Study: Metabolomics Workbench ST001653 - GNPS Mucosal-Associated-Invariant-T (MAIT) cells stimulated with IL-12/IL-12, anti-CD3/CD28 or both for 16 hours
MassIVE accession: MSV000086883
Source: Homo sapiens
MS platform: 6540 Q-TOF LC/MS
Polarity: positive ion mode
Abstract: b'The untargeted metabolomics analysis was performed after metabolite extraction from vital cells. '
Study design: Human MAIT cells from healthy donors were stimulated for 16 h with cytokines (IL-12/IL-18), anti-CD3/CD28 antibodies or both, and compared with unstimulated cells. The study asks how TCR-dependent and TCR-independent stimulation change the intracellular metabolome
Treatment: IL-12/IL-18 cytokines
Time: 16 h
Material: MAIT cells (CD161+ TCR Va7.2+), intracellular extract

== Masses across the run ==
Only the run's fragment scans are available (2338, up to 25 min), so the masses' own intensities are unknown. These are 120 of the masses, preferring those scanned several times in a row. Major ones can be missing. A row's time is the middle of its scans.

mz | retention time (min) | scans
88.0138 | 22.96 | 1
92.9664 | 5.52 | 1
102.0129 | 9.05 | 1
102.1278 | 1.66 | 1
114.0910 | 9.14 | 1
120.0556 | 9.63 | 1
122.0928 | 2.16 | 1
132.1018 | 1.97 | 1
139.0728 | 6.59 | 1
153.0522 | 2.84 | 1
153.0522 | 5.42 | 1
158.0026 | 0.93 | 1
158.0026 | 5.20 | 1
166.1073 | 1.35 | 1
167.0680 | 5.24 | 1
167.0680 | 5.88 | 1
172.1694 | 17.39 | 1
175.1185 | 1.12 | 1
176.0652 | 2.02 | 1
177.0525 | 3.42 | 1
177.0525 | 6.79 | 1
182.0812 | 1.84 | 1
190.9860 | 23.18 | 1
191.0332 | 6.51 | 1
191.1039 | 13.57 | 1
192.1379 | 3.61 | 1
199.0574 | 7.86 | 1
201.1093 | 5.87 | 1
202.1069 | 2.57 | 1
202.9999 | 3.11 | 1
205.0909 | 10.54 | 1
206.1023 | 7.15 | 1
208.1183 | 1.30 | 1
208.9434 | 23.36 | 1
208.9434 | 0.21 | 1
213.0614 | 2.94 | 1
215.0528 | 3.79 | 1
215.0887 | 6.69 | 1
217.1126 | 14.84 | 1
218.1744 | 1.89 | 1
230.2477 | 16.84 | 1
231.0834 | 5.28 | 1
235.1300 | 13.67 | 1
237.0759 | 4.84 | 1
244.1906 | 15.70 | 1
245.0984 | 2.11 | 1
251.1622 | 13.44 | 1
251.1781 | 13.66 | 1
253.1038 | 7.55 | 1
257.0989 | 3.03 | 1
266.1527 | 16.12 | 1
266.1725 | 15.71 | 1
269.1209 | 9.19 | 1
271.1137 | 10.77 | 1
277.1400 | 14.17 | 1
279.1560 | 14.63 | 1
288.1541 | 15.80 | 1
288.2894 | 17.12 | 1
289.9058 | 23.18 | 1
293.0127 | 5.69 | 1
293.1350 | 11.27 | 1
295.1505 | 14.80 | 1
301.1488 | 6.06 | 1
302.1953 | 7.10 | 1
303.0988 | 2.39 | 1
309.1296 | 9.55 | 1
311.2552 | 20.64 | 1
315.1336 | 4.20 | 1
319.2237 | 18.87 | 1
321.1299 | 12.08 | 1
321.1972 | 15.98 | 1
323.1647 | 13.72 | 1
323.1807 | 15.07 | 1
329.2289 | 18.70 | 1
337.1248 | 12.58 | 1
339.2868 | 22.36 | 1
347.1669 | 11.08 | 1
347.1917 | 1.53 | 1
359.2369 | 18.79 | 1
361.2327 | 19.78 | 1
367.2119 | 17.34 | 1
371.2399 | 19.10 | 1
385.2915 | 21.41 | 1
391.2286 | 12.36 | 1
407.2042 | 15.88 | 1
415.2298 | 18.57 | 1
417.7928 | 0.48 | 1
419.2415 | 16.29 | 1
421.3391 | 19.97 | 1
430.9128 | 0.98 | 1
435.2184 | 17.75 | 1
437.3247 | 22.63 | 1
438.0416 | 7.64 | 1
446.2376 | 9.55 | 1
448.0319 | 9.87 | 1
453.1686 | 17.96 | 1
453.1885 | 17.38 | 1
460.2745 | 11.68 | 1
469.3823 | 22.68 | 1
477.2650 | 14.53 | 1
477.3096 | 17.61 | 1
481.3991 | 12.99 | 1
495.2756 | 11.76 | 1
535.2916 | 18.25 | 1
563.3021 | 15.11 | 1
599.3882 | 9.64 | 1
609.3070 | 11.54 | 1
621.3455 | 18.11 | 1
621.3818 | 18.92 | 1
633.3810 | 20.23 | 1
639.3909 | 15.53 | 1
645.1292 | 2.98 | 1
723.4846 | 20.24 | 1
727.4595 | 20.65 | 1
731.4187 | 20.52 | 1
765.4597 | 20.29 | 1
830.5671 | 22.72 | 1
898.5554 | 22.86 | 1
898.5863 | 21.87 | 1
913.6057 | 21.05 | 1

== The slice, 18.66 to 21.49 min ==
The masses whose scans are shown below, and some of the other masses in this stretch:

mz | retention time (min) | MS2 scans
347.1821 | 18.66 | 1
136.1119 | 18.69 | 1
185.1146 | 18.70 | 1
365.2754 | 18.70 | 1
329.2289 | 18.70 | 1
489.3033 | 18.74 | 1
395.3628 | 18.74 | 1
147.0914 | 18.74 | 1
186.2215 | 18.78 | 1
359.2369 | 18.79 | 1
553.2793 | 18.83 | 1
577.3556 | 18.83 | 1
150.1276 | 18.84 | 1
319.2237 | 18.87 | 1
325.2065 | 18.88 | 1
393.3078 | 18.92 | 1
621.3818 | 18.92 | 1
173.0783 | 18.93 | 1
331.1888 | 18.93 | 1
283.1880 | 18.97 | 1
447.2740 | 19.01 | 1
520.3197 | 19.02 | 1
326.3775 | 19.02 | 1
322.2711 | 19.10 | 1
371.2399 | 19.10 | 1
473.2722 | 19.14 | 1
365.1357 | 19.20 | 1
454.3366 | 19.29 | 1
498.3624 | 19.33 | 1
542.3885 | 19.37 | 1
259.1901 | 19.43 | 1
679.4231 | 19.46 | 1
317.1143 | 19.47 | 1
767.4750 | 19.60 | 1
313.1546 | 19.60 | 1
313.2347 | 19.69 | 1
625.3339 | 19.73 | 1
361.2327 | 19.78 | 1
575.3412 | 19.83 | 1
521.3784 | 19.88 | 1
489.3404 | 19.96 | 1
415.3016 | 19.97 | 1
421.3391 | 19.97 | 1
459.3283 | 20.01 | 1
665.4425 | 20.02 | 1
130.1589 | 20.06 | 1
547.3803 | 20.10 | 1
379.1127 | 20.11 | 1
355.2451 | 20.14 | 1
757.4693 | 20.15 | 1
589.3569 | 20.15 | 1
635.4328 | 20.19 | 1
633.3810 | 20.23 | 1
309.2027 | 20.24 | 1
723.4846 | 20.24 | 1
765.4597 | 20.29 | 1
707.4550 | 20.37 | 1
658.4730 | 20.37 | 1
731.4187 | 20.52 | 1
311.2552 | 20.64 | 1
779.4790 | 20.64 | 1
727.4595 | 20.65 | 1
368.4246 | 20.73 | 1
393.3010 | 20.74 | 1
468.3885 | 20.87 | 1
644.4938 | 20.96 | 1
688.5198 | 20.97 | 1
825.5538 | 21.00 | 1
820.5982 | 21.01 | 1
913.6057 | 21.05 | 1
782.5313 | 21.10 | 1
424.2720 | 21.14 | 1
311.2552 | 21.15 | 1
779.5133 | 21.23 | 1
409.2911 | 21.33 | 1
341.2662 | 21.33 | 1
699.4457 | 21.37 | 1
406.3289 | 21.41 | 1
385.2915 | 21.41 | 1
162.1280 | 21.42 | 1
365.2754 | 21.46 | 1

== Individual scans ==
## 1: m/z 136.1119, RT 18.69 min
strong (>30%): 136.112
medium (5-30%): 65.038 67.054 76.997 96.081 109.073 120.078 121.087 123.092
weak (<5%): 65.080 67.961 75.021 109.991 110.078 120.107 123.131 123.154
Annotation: The ion is C9H14N+.
Peak assignments: m/z 65.038 C5H5+ loss of C4H9N; m/z 67.054 C5H7+ loss of C4H7N; m/z 96.081 C6H10N+ loss of C3H4; m/z 121.087 C8H11N+•; m/z 136.112 precursor

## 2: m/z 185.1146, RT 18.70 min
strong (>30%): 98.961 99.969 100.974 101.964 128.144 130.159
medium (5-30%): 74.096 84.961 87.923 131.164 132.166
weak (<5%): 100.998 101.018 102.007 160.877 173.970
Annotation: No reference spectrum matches. No formula scored well.

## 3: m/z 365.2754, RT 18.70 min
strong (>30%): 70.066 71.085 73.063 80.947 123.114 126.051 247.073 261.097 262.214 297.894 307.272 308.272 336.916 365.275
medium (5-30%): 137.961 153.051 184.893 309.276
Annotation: Tentative composition C19H38N2NaO3+. This scan alone may not settle the call.

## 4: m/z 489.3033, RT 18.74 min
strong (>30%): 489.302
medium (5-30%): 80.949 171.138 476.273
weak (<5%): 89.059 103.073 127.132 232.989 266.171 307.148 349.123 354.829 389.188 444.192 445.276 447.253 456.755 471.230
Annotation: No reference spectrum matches. No formula scored well.

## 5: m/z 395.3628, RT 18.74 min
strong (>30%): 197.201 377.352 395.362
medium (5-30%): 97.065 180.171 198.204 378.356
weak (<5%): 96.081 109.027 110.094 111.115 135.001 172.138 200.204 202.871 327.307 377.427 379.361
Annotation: Tentative composition C24H47N2O2+. This scan alone may not settle the call.
Peak assignments: m/z 96.081 C6H10N+; m/z 97.065 C6H9O+; m/z 197.201 C12H25N2+; m/z 377.352 C24H45N2O+ loss of H2O; m/z 395.362 precursor
Ranked candidates for C24H46N2O2 [M+H]+: 1,14-diazacyclohexacosane-2,15-dione, O=C1CCCCCCCCCCCNC(=O)CCCCCCCCCCCN1: 25%; not listed: 75%

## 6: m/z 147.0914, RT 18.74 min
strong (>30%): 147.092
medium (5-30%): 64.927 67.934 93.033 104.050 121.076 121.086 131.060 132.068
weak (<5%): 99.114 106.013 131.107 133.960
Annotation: Tentatively Dimethylbenzimidazole, Cc1cc2nc[nH]c2cc1C or a related isomer (C9H10N2, [M+H]+).
Peak assignments: m/z 104.050 C7H6N+ loss of C2H5N; m/z 121.076 C7H9N2+ loss of C2H2; m/z 131.060 C8H7N2+ loss of CH4; m/z 132.068 C8H8N2+•; m/z 147.092 precursor
Ranked candidates for C9H10N2 [M+H]+: Dimethylbenzimidazole, Cc1cc2nc[nH]c2cc1C: 43%; not listed: 57%

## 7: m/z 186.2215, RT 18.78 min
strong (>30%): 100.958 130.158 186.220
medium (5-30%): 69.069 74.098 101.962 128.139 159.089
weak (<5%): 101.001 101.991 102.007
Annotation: The ion is C12H28N+.

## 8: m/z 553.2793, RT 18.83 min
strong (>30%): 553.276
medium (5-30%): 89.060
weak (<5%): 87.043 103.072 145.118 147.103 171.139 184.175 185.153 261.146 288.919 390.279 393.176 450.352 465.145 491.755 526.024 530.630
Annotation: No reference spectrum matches. No formula scored well.

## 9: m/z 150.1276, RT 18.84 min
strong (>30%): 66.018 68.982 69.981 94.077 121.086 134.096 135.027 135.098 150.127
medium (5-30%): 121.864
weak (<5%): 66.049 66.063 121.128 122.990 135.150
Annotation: Tentative composition C10H16N+. Much of the strong signal is not assigned to this ion.

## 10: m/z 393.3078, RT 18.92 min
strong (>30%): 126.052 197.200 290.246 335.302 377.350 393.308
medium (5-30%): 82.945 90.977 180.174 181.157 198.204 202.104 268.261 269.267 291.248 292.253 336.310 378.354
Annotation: Tentatively Myristamidopropyl betaine, CCCCCCCCCCCCCC(=O)NCCC[N+](C)(C)CC(=O)[O-] or a related isomer (C21H42N2O3, [M+Na]+). This scan alone may not settle the call.
Peak assignments: m/z 126.052 C4H9NNaO2+; m/z 180.174 C12H22N+; m/z 197.200 C12H25N2+; m/z 290.246 C17H33NNaO+; m/z 335.302 C19H40N2NaO+ loss of C2H2O2; m/z 393.308 precursor

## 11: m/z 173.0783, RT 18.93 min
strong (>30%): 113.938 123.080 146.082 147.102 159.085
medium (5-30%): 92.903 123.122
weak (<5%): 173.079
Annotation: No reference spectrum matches. No formula scored well.

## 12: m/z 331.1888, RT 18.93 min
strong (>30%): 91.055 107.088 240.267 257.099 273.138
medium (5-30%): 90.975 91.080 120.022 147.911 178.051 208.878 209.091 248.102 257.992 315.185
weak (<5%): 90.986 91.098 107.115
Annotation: Tentative composition C20H27O4+. This scan alone may not settle the call. Much of the strong signal is not assigned to this ion.

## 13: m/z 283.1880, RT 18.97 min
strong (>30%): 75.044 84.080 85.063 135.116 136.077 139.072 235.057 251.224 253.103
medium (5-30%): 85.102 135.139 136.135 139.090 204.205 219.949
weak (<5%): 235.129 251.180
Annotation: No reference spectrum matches. No formula scored well.

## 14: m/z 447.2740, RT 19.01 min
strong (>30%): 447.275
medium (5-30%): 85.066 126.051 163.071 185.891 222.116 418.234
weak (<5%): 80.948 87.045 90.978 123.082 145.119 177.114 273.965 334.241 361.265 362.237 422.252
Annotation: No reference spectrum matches. No formula scored well.

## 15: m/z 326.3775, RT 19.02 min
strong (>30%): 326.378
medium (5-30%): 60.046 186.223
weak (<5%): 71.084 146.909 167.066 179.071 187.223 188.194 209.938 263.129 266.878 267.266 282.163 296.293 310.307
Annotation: Tentative composition C22H48N+.

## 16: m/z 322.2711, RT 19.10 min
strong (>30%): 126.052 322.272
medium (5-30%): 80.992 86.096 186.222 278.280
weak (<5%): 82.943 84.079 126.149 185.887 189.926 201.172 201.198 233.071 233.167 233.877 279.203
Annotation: The ion is C18H37NNaO2+. Another ion of the same compound would help confirm this.
Peak assignments: m/z 86.096 C5H12N+; m/z 126.052 C4H9NNaO2+; m/z 186.222 C12H28N+; m/z 278.280 C17H37NNa+ loss of CO2; m/z 322.272 precursor

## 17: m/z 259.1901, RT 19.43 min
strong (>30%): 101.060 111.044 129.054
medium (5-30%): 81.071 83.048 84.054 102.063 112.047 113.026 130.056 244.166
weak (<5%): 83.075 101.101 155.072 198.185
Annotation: Ion C14H27O4+, likely [M+H]+ of C14H26O4; structure open.
Peak assignments: m/z 83.048 C5H7O+; m/z 101.060 C5H9O2+; m/z 111.044 C6H7O2+; m/z 129.054 C6H9O3+
Ranked candidates for C14H26O4 [M+H]+: Diisobutyl adipate, CC(C)COC(=O)CCCCC(=O)OCC(C)C: 25%; dibutyladipate, CCCCOC(=O)CCCCC(=O)OCCCC: 14%; not listed: 61%

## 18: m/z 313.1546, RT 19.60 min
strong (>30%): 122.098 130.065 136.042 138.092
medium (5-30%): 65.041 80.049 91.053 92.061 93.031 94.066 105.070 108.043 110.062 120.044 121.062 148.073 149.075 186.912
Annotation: Tentative composition C18H21N2O3+. This spectrum alone may not be enough to confirm it.

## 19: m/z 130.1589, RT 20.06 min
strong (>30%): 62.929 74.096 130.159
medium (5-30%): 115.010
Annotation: The ion is C8H20N+.
Peak assignments: m/z 74.096 C4H12N+ loss of C4H8; m/z 130.159 precursor

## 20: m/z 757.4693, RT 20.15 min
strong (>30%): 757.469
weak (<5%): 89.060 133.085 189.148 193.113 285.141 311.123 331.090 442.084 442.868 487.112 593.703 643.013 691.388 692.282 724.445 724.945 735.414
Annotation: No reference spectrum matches. No formula scored well.

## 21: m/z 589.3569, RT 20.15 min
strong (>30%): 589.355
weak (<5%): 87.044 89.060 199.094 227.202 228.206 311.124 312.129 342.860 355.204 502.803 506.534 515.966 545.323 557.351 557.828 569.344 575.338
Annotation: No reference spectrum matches. No formula scored well.

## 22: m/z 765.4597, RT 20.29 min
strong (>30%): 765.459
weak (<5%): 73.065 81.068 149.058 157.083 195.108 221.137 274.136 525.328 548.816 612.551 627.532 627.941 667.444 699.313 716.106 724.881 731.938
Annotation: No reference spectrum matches. No formula scored well.

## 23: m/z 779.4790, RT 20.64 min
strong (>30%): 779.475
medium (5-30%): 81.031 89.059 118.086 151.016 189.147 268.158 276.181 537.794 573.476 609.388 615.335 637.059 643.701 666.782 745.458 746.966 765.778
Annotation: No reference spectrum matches. No formula scored well.

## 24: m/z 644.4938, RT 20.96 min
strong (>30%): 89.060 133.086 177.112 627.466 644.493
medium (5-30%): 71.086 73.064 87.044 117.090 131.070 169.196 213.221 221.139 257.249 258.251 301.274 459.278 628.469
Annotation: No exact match. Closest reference: Polidocanol, CCCCCCCCCCCCOCCOCCOCCOCCOCCOCCOCCOCCOCCO ([M+NH4]+ 600.4681), shifted by +44.0262 (+C2H4O). So [M+NH4]+ of C32H66O11. The formula is firmer than the structure.
Peak assignments: m/z 71.086 C5H11+; m/z 73.064 C4H9O+; m/z 87.044 C4H7O2+; m/z 89.060 C4H9O2+; m/z 117.090 C6H13O2+; m/z 131.070 C6H11O3+; m/z 133.086 C6H13O3+; m/z 169.196 C12H25+; m/z 177.112 C8H17O4+; m/z 213.221 C14H29O+; m/z 221.139 C10H21O5+; m/z 257.249 C16H33O2+; m/z 301.274 C18H37O3+; m/z 459.278 C20H43O11+; m/z 627.466 C32H67O11+ loss of NH3; m/z 644.493 precursor

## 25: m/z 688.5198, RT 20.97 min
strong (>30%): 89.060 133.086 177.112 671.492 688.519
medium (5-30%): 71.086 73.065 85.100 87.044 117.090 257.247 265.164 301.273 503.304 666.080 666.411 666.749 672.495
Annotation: Level 3: related to the [M+NH4]+ ion of Polidocanol, CCCCCCCCCCCCOCCOCCOCCOCCOCCOCCOCCOCCOCCO, with +C4H8O2 (+88.0524 Da). That gives C34H70O12 ([M+NH4]+). Treat the relationship as a lead only.
Peak assignments: m/z 71.086 C5H11+; m/z 73.065 C4H9O+; m/z 85.100 C6H13+; m/z 87.044 C4H7O2+; m/z 89.060 C4H9O2+; m/z 117.090 C6H13O2+; m/z 133.086 C6H13O3+; m/z 177.112 C8H17O4+; m/z 257.247 C16H33O2+; m/z 265.164 C12H25O6+; m/z 301.273 C18H37O3+; m/z 503.304 C22H47O12+; m/z 671.492 C34H71O12+ loss of NH3; m/z 688.519 precursor

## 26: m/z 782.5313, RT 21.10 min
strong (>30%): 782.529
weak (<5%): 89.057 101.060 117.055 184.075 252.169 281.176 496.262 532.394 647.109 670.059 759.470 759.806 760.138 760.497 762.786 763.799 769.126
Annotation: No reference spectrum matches. No formula scored well.

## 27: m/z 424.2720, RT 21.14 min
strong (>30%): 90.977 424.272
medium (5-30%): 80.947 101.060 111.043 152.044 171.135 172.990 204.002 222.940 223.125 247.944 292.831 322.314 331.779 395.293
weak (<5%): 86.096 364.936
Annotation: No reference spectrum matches. No formula scored well.

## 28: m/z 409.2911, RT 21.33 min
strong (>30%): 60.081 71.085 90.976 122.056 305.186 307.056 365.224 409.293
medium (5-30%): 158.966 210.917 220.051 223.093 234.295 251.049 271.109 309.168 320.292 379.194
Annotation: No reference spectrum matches. No formula scored well.

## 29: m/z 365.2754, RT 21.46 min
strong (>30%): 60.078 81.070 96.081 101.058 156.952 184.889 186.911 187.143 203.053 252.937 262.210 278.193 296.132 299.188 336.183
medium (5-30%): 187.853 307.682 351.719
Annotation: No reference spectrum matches. No formula scored well.

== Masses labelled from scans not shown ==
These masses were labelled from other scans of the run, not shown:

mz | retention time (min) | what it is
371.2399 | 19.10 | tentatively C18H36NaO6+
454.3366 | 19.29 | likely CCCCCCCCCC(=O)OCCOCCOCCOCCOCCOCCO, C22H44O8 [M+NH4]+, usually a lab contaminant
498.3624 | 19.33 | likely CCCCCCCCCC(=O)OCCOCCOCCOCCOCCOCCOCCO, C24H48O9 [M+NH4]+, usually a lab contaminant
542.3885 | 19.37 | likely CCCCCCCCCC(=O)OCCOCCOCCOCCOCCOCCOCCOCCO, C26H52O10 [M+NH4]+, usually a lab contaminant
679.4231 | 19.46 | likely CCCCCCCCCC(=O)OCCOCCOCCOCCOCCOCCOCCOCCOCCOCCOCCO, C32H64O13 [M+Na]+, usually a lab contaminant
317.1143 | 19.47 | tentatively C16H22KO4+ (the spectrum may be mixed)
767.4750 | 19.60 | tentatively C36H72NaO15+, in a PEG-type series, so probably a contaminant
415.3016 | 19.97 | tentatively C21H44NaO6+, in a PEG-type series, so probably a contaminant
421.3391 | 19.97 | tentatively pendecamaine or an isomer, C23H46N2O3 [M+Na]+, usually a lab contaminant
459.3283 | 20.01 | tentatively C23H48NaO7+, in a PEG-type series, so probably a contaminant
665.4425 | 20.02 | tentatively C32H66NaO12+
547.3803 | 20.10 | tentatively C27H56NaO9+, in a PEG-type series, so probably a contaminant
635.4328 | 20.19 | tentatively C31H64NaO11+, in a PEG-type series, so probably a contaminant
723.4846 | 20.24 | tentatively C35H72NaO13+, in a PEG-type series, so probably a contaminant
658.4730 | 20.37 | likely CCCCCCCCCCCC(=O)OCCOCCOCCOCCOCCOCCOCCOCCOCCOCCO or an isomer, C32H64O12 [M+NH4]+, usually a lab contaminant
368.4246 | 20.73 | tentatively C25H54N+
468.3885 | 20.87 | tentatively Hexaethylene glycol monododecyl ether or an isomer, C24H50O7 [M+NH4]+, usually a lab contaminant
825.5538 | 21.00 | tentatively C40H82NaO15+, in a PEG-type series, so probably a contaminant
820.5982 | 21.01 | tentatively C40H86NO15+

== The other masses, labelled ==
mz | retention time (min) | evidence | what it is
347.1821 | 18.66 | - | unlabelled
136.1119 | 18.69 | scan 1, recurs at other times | C9H14N+ (perhaps background, or a peak's tail)
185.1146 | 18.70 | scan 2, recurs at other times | unlabelled (perhaps background, or a peak's tail)
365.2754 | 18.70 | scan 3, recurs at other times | tentatively C19H38N2NaO3+ (perhaps background, or a peak's tail)
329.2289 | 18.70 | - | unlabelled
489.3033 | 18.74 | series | probably a PEG-type polymer or detergent, in a series with steps of C2H4O
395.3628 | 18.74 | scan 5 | tentatively C24H47N2O2+
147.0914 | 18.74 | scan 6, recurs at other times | tentatively Dimethylbenzimidazole or an isomer, C9H10N2 [M+H]+ (perhaps background, or a peak's tail)
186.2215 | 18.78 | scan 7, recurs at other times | probably C12H28N+ (perhaps background, or a peak's tail)
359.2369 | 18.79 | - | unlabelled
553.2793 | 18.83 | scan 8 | unlabelled
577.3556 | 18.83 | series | probably a PEG-type polymer or detergent, in a series with steps of C2H4O
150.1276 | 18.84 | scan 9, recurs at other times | tentatively C10H16N+ (the spectrum may be mixed) (perhaps background, or a peak's tail)
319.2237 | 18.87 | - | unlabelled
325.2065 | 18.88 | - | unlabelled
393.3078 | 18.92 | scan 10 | tentatively Myristamidopropyl betaine or an isomer, C21H42N2O3 [M+Na]+, usually a lab contaminant
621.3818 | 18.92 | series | probably a PEG-type polymer or detergent, in a series with steps of C2H4O
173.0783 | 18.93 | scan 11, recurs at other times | unlabelled (perhaps background, or a peak's tail)
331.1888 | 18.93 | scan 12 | tentatively C20H27O4+ (the spectrum may be mixed)
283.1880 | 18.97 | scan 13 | unlabelled
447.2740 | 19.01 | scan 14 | unlabelled
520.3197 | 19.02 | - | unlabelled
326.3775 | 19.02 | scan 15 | tentatively C22H48N+
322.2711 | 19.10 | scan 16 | probably C18H37NNaO2+
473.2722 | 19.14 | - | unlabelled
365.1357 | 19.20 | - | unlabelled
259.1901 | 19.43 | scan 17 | probably C14H26O4 [M+H]+
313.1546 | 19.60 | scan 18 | tentatively C18H21N2O3+
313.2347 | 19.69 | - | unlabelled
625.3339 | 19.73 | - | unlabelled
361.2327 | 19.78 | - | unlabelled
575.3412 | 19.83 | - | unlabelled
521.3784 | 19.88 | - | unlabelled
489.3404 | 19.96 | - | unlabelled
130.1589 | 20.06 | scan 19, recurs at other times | C8H20N+ (perhaps background, or a peak's tail)
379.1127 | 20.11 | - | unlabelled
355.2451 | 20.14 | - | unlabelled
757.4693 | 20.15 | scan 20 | unlabelled
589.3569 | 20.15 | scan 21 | unlabelled
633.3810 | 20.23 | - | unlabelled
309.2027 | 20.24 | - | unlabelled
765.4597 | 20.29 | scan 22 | unlabelled
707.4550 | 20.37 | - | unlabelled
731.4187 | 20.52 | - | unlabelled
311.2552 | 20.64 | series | probably a PEG-type polymer or detergent, in a series with steps of C2H4O
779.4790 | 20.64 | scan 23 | unlabelled
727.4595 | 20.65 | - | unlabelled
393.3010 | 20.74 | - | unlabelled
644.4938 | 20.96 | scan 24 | probably C32H66O11 [M+NH4]+
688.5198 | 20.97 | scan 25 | probably C34H70O12 [M+NH4]+
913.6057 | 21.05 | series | probably a PEG-type polymer or detergent, in a series with steps of C2H4O
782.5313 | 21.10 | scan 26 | unlabelled
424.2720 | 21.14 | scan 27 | unlabelled
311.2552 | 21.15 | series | probably a PEG-type polymer or detergent, in a series with steps of C2H4O
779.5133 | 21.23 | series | probably a PEG-type polymer or detergent, in a series with steps of C2H4O
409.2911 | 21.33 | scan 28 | unlabelled
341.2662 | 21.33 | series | probably a PEG-type polymer or detergent, in a series with steps of C2H4O
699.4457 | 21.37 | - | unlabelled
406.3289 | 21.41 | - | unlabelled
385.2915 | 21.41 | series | probably a PEG-type polymer or detergent, in a series with steps of C2H4O
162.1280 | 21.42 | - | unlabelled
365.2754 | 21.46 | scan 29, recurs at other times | unlabelled (perhaps background, or a peak's tail)